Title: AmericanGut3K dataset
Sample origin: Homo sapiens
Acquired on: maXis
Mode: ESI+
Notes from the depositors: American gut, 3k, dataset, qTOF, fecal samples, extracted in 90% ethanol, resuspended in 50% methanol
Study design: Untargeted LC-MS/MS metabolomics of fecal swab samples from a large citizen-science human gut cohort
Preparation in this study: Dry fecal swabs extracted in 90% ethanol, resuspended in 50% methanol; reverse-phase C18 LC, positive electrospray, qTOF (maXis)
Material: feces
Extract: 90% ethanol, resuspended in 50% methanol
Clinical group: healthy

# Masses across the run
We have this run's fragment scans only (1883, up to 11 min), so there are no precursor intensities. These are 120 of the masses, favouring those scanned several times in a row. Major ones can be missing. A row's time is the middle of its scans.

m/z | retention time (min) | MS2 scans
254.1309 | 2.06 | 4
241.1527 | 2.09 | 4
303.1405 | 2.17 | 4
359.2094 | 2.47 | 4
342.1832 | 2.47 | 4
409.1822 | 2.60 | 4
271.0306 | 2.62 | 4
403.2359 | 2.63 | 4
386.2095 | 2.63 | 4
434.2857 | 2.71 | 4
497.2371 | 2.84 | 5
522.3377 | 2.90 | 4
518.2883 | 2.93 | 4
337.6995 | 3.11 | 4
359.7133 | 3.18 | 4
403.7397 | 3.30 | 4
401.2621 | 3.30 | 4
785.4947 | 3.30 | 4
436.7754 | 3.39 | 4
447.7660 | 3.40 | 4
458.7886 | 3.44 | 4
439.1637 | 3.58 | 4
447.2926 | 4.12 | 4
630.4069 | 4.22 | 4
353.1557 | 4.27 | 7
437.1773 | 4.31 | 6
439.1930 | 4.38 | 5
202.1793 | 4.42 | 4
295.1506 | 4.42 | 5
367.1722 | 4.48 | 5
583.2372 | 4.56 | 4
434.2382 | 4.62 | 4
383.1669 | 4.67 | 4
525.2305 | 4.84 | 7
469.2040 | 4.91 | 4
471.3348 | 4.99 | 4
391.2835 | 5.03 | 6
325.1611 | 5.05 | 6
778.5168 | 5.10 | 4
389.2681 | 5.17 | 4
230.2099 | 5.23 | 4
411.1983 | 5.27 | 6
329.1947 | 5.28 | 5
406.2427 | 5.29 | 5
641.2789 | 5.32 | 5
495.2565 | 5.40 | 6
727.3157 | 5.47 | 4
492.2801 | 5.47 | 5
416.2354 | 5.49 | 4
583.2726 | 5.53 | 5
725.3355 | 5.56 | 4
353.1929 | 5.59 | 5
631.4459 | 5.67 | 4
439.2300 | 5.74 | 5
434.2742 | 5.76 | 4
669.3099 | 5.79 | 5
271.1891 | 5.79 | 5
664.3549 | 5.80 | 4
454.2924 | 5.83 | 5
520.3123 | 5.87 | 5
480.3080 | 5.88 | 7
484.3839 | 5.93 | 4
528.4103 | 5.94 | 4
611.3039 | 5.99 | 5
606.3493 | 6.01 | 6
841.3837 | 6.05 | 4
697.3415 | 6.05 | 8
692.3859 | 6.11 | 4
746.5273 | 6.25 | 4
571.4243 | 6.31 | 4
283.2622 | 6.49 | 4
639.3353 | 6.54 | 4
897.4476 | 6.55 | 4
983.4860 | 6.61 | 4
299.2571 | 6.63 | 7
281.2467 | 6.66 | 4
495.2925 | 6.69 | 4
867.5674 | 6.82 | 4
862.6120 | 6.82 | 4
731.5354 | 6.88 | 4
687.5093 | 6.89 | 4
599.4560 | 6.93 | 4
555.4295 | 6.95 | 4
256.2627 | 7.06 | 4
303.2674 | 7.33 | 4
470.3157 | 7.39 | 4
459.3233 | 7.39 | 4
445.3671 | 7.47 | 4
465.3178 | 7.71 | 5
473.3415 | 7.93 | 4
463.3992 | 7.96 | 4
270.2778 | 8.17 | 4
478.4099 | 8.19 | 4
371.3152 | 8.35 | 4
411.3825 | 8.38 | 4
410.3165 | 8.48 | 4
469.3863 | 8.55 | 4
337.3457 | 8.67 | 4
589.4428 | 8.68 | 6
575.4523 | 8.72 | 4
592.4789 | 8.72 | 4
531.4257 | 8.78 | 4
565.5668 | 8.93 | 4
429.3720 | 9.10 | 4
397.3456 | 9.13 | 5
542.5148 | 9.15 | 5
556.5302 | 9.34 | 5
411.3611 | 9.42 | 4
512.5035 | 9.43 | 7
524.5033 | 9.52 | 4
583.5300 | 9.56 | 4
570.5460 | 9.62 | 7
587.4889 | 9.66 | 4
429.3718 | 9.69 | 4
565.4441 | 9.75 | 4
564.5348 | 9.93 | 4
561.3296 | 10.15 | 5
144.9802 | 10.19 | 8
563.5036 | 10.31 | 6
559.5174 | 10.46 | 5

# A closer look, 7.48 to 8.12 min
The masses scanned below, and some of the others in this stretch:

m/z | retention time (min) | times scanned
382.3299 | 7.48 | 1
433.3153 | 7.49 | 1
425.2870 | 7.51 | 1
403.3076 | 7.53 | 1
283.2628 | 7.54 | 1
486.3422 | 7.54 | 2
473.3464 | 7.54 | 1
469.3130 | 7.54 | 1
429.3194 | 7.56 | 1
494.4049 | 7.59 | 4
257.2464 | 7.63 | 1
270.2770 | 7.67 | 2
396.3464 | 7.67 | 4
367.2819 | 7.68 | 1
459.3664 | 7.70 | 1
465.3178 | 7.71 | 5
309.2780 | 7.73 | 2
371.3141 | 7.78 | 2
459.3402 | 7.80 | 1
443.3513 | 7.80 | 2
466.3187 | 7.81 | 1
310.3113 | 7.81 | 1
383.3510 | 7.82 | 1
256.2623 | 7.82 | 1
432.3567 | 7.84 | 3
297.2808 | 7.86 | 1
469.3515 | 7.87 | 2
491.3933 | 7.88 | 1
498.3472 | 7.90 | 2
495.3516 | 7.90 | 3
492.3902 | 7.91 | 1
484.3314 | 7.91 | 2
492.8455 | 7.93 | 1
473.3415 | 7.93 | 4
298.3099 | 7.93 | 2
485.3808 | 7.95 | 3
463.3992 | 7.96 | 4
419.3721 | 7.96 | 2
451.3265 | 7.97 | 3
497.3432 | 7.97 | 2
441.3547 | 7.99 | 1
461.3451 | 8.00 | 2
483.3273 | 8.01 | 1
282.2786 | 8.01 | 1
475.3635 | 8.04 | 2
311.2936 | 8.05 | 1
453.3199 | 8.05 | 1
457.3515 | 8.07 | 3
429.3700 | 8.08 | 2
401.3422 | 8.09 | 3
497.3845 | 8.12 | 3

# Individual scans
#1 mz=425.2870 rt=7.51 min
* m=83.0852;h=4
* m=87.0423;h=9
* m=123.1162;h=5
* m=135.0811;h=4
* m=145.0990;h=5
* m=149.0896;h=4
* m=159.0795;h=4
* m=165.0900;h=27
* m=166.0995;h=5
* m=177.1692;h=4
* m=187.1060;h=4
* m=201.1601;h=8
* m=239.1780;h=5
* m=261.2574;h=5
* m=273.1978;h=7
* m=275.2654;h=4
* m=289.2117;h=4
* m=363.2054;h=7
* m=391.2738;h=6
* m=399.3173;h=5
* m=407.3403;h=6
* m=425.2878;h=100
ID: By mass alone: 123.1162 C9H15+, 83.0852 C6H11+.

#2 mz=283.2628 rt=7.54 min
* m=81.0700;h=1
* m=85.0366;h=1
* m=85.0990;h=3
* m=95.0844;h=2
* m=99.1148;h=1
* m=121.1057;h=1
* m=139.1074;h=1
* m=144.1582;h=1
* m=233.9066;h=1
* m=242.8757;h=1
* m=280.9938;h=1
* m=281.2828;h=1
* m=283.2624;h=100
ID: Peaks explained: 95.0844 C7H11+, 81.0700 C6H9+. C18H35O2+; most likely C18H34O2 as [M+H]+. No structure assigned.

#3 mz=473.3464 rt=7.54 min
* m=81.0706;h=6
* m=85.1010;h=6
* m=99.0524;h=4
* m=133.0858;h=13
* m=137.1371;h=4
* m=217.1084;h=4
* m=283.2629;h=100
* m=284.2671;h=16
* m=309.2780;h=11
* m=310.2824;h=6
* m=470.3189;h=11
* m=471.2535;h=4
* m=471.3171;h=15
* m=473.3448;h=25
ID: Tentative composition C26H49O7+. A better scan would help confirm this.
Chance of each structure for C26H48O7 [M+H]+:
6-[2-(2-hexadecanoyloxyethoxy)ethoxy]-6-oxohexanoic acid, CCCCCCCCCCCCCCCC(=O)OCCOCCOC(=O)CCCCC(=O)O (in silico) 6%
bkos#36, CC1OC(OCCCCCCCCCCCCCCCCCC(=O)CC(=O)O)C(O)CC1O 4%
something else 90%

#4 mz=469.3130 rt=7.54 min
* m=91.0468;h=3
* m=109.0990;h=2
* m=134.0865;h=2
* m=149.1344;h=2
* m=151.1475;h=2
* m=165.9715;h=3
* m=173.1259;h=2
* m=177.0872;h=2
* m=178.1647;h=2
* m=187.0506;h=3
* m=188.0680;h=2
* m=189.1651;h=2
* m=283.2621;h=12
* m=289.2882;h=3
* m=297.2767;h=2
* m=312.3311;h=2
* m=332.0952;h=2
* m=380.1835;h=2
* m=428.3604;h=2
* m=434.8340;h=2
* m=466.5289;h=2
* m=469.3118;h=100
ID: Tentative composition C26H45O7+. A better scan would help confirm this.

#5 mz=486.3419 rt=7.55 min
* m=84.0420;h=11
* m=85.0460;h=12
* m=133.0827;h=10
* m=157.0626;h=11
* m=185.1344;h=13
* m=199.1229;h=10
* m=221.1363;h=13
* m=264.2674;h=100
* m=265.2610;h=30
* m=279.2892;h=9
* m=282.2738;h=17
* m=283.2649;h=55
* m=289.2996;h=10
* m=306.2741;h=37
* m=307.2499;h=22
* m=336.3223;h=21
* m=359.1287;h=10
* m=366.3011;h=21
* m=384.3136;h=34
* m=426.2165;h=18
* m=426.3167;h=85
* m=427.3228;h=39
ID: Precursor loses C2H4O2 to 426.3167. Assigned ions: 426.3167 C24H44NO5+, 336.3223 C22H42NO+, 264.2674 C18H34N+. C26H48NO7+; most likely C26H47NO7 as [M+H]+. No structure assigned.

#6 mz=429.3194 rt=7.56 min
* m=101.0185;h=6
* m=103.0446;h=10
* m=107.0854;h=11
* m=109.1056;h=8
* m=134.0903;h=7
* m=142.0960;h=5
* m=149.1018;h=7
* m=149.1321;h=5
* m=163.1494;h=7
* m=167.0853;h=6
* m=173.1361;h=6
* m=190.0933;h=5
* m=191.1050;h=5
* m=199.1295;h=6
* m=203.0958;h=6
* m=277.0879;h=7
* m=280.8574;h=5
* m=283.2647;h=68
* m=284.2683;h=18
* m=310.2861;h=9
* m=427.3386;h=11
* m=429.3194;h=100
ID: Tentative composition C24H45O6+. A better scan would help confirm this.

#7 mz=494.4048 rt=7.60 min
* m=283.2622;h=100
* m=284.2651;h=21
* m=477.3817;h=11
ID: Composition C26H56NO7+; not identified further. Some main peaks are unassigned, so the spectrum may be mixed.

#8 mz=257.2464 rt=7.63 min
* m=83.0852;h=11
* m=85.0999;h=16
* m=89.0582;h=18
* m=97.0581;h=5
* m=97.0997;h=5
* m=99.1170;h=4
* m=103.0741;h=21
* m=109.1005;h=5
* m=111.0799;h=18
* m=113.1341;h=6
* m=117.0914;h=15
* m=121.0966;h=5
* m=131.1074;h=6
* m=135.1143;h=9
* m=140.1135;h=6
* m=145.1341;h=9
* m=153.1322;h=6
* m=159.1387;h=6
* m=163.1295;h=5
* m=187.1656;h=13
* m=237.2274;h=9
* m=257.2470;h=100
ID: Fragments: 111.0799 C7H11O+, 103.0741 C5H11O2+, 85.0999 C6H13+. C16H33O2+; most likely C16H32O2 as [M+H]+. No structure assigned.

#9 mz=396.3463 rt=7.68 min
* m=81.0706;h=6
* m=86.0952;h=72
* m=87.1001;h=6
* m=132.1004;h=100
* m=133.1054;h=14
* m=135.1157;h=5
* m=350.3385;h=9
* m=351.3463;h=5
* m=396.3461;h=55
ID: Assigned product ions: 350.3385 C23H44NO+, 135.1157 C10H15+, 132.1004 C6H14NO2+, 86.0952 C5H12N+. C24H46NO3+; most likely C24H45NO3 as [M+H]+. No structure assigned.

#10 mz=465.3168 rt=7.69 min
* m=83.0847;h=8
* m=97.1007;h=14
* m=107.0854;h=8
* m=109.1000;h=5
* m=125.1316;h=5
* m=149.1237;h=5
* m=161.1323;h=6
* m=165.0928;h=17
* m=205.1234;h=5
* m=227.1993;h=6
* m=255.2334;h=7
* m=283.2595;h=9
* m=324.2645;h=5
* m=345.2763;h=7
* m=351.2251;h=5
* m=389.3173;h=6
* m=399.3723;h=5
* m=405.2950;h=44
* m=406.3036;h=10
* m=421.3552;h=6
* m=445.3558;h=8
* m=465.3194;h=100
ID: Precursor loses C2H4O2 to 405.2950. By mass alone: 161.1323 C12H17+, 125.1316 C9H17+, 107.0854 C8H11+, 97.1007 C7H13+, 83.0847 C6H11+.

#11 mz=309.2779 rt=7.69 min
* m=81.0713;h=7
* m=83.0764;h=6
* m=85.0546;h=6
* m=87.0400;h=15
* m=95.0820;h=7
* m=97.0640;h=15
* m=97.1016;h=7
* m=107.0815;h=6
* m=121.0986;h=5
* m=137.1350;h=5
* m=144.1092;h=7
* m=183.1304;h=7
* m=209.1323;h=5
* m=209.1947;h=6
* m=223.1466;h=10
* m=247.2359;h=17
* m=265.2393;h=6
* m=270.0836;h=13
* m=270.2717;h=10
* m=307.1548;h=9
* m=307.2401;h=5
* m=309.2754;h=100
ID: Tentative composition C20H37O2+. A better scan would help confirm this.

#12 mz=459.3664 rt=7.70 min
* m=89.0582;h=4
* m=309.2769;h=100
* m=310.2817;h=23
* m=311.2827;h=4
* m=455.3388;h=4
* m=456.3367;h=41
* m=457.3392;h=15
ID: C26H51O6+; most likely C26H50O6 as [M+H]+. No structure assigned. Likely class: Fatty Acyls.

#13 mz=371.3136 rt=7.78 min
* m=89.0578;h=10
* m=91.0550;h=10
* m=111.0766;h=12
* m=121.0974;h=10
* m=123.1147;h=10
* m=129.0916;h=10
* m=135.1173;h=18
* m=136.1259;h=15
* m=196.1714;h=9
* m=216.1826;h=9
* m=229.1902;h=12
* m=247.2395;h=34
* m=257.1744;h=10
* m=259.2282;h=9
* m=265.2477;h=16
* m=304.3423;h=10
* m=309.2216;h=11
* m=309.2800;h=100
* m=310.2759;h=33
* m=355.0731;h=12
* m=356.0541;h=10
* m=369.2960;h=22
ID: Composition C22H43O4+; not identified further. A better scan would help confirm this.

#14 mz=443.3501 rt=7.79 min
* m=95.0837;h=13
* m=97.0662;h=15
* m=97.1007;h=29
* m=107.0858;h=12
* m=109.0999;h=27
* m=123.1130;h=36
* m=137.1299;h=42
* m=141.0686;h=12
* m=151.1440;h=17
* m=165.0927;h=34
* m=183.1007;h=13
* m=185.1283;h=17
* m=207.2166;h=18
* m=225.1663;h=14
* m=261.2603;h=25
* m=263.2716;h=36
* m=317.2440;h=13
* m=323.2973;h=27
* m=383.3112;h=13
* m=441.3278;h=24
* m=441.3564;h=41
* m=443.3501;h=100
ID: Composition C29H47O3+; not identified further. A better scan would help confirm this. Some main peaks are unassigned, so the spectrum may be mixed.

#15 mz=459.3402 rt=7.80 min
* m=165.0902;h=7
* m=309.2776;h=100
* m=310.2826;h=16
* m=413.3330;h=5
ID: Ranked ion formulas (unconfirmed): C24H47N2O6+, score 0.14.

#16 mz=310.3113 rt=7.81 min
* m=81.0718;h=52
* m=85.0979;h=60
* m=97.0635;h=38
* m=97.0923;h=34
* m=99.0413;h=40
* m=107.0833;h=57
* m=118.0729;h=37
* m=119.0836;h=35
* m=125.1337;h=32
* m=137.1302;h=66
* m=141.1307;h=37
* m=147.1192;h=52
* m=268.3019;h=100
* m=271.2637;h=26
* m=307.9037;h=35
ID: Tentative composition C20H40NO+. A better scan would help confirm this.

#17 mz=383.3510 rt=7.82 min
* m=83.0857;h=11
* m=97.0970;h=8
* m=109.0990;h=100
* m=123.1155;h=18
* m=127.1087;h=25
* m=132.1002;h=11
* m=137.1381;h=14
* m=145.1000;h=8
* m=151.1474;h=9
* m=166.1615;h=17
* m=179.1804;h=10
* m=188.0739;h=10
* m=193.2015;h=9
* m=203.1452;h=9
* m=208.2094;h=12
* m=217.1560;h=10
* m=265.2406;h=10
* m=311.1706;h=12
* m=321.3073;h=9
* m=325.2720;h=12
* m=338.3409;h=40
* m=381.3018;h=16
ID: Assigned ions: 325.2720 C20H37O3+, 151.1474 C11H19+, 145.1000 C11H13+, 123.1155 C9H15+, 83.0857 C6H11+. Tentative composition C24H47O3+. Some main peaks are unassigned, so the spectrum may be mixed.

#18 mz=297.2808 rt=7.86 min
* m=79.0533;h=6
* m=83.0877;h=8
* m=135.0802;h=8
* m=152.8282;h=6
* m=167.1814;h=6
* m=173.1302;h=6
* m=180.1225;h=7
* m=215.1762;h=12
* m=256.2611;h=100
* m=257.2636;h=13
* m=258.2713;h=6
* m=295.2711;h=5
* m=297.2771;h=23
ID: By mass alone: 79.0533 C6H7+.

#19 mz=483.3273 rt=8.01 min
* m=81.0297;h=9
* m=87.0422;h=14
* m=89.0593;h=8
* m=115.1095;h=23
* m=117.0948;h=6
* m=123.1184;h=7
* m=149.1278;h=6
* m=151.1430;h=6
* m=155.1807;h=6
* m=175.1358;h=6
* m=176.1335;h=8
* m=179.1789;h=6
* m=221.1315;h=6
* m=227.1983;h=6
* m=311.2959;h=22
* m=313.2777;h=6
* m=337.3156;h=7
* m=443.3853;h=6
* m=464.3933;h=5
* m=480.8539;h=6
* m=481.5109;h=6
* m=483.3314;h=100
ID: By mass alone: 89.0593 C4H9O2+.

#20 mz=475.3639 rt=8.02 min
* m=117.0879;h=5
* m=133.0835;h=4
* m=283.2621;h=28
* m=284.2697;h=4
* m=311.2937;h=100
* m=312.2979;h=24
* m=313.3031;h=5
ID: Tentative composition C26H51O7+. A better scan would help confirm this.

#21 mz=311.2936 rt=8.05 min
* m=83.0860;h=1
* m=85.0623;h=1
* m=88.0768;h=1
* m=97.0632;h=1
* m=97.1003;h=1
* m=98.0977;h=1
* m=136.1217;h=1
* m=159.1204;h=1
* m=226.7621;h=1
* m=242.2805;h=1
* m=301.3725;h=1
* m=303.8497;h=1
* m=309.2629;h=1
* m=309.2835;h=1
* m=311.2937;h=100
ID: Peaks explained: 97.1003 C7H13+, 97.0632 C6H9O+, 83.0860 C6H11+. C20H39O2+; most likely C20H38O2 as [M+H]+. No structure assigned.

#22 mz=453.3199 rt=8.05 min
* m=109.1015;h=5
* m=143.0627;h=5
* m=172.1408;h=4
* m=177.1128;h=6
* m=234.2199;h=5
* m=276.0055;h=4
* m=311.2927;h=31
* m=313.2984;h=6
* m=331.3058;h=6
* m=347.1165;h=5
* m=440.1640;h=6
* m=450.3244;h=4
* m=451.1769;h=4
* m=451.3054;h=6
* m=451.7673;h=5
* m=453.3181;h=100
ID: Tentative composition C24H46NaO6+. This ion alone may not settle the call.

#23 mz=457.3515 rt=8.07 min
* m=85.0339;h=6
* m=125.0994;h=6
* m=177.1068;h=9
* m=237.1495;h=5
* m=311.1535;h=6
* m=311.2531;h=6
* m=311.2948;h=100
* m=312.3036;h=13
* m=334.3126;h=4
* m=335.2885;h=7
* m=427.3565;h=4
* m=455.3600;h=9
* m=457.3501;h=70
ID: Tentative composition C26H49O6+. A better scan would help confirm this.

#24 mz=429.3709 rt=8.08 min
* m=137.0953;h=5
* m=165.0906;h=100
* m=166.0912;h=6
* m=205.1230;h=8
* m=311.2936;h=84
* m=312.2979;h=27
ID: Tentative composition C29H49O2+. A better scan would help confirm this.

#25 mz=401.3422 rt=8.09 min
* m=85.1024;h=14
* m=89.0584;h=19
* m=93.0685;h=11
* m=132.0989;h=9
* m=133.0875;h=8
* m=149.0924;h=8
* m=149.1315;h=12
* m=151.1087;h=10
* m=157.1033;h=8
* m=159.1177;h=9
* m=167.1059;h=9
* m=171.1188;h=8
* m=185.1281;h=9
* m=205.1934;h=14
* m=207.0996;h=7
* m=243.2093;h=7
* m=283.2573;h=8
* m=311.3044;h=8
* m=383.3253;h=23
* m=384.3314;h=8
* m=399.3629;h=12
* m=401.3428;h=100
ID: By mass alone: 149.1315 C11H17+, 93.0685 C7H9+, 89.0584 C4H9O2+.

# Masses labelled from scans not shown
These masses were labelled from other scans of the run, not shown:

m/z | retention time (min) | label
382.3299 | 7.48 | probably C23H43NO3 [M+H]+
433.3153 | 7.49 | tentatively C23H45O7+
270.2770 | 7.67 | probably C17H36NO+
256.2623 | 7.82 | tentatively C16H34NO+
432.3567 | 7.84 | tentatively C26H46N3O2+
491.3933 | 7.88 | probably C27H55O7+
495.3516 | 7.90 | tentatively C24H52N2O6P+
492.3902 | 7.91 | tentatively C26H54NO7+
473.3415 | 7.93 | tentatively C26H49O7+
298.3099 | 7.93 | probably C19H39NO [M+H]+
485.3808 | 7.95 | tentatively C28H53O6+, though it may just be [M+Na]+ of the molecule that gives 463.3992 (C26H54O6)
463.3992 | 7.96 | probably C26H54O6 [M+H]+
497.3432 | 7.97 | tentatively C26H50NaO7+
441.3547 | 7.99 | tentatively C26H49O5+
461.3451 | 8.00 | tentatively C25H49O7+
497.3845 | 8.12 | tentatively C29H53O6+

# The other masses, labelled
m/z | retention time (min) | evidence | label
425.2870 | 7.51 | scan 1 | unlabelled
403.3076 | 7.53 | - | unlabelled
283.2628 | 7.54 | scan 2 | probably C18H34O2 [M+H]+
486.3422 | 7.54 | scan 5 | probably C26H47NO7 [M+H]+
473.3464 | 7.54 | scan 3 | tentatively C26H49O7+
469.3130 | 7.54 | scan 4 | tentatively C26H45O7+
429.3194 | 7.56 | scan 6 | tentatively C24H45O6+
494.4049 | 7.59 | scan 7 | probably C26H56NO7+ (the spectrum may be mixed)
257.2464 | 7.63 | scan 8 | probably C16H32O2 [M+H]+
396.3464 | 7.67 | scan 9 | probably C24H45NO3 [M+H]+
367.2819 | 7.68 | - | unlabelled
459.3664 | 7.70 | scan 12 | probably C26H50O6 [M+H]+
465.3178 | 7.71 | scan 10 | unlabelled
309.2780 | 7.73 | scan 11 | tentatively C20H37O2+
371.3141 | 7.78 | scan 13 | probably C22H43O4+
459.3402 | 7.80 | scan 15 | unlabelled
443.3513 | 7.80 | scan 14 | probably C29H47O3+ (the spectrum may be mixed)
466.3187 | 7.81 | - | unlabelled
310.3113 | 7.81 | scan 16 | tentatively C20H40NO+
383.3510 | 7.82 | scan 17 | tentatively C24H47O3+ (the spectrum may be mixed)
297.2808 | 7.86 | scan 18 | unlabelled
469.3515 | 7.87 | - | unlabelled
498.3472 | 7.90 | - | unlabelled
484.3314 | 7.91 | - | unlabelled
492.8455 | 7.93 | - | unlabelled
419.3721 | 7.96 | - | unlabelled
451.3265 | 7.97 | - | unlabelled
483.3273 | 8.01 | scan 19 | unlabelled
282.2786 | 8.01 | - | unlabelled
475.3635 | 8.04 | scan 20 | tentatively C26H51O7+
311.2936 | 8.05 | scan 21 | probably C20H38O2 [M+H]+
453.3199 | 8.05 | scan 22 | tentatively C24H46NaO6+
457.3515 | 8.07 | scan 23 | tentatively C26H49O6+
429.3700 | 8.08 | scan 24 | tentatively C29H49O2+
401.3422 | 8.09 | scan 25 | unlabelled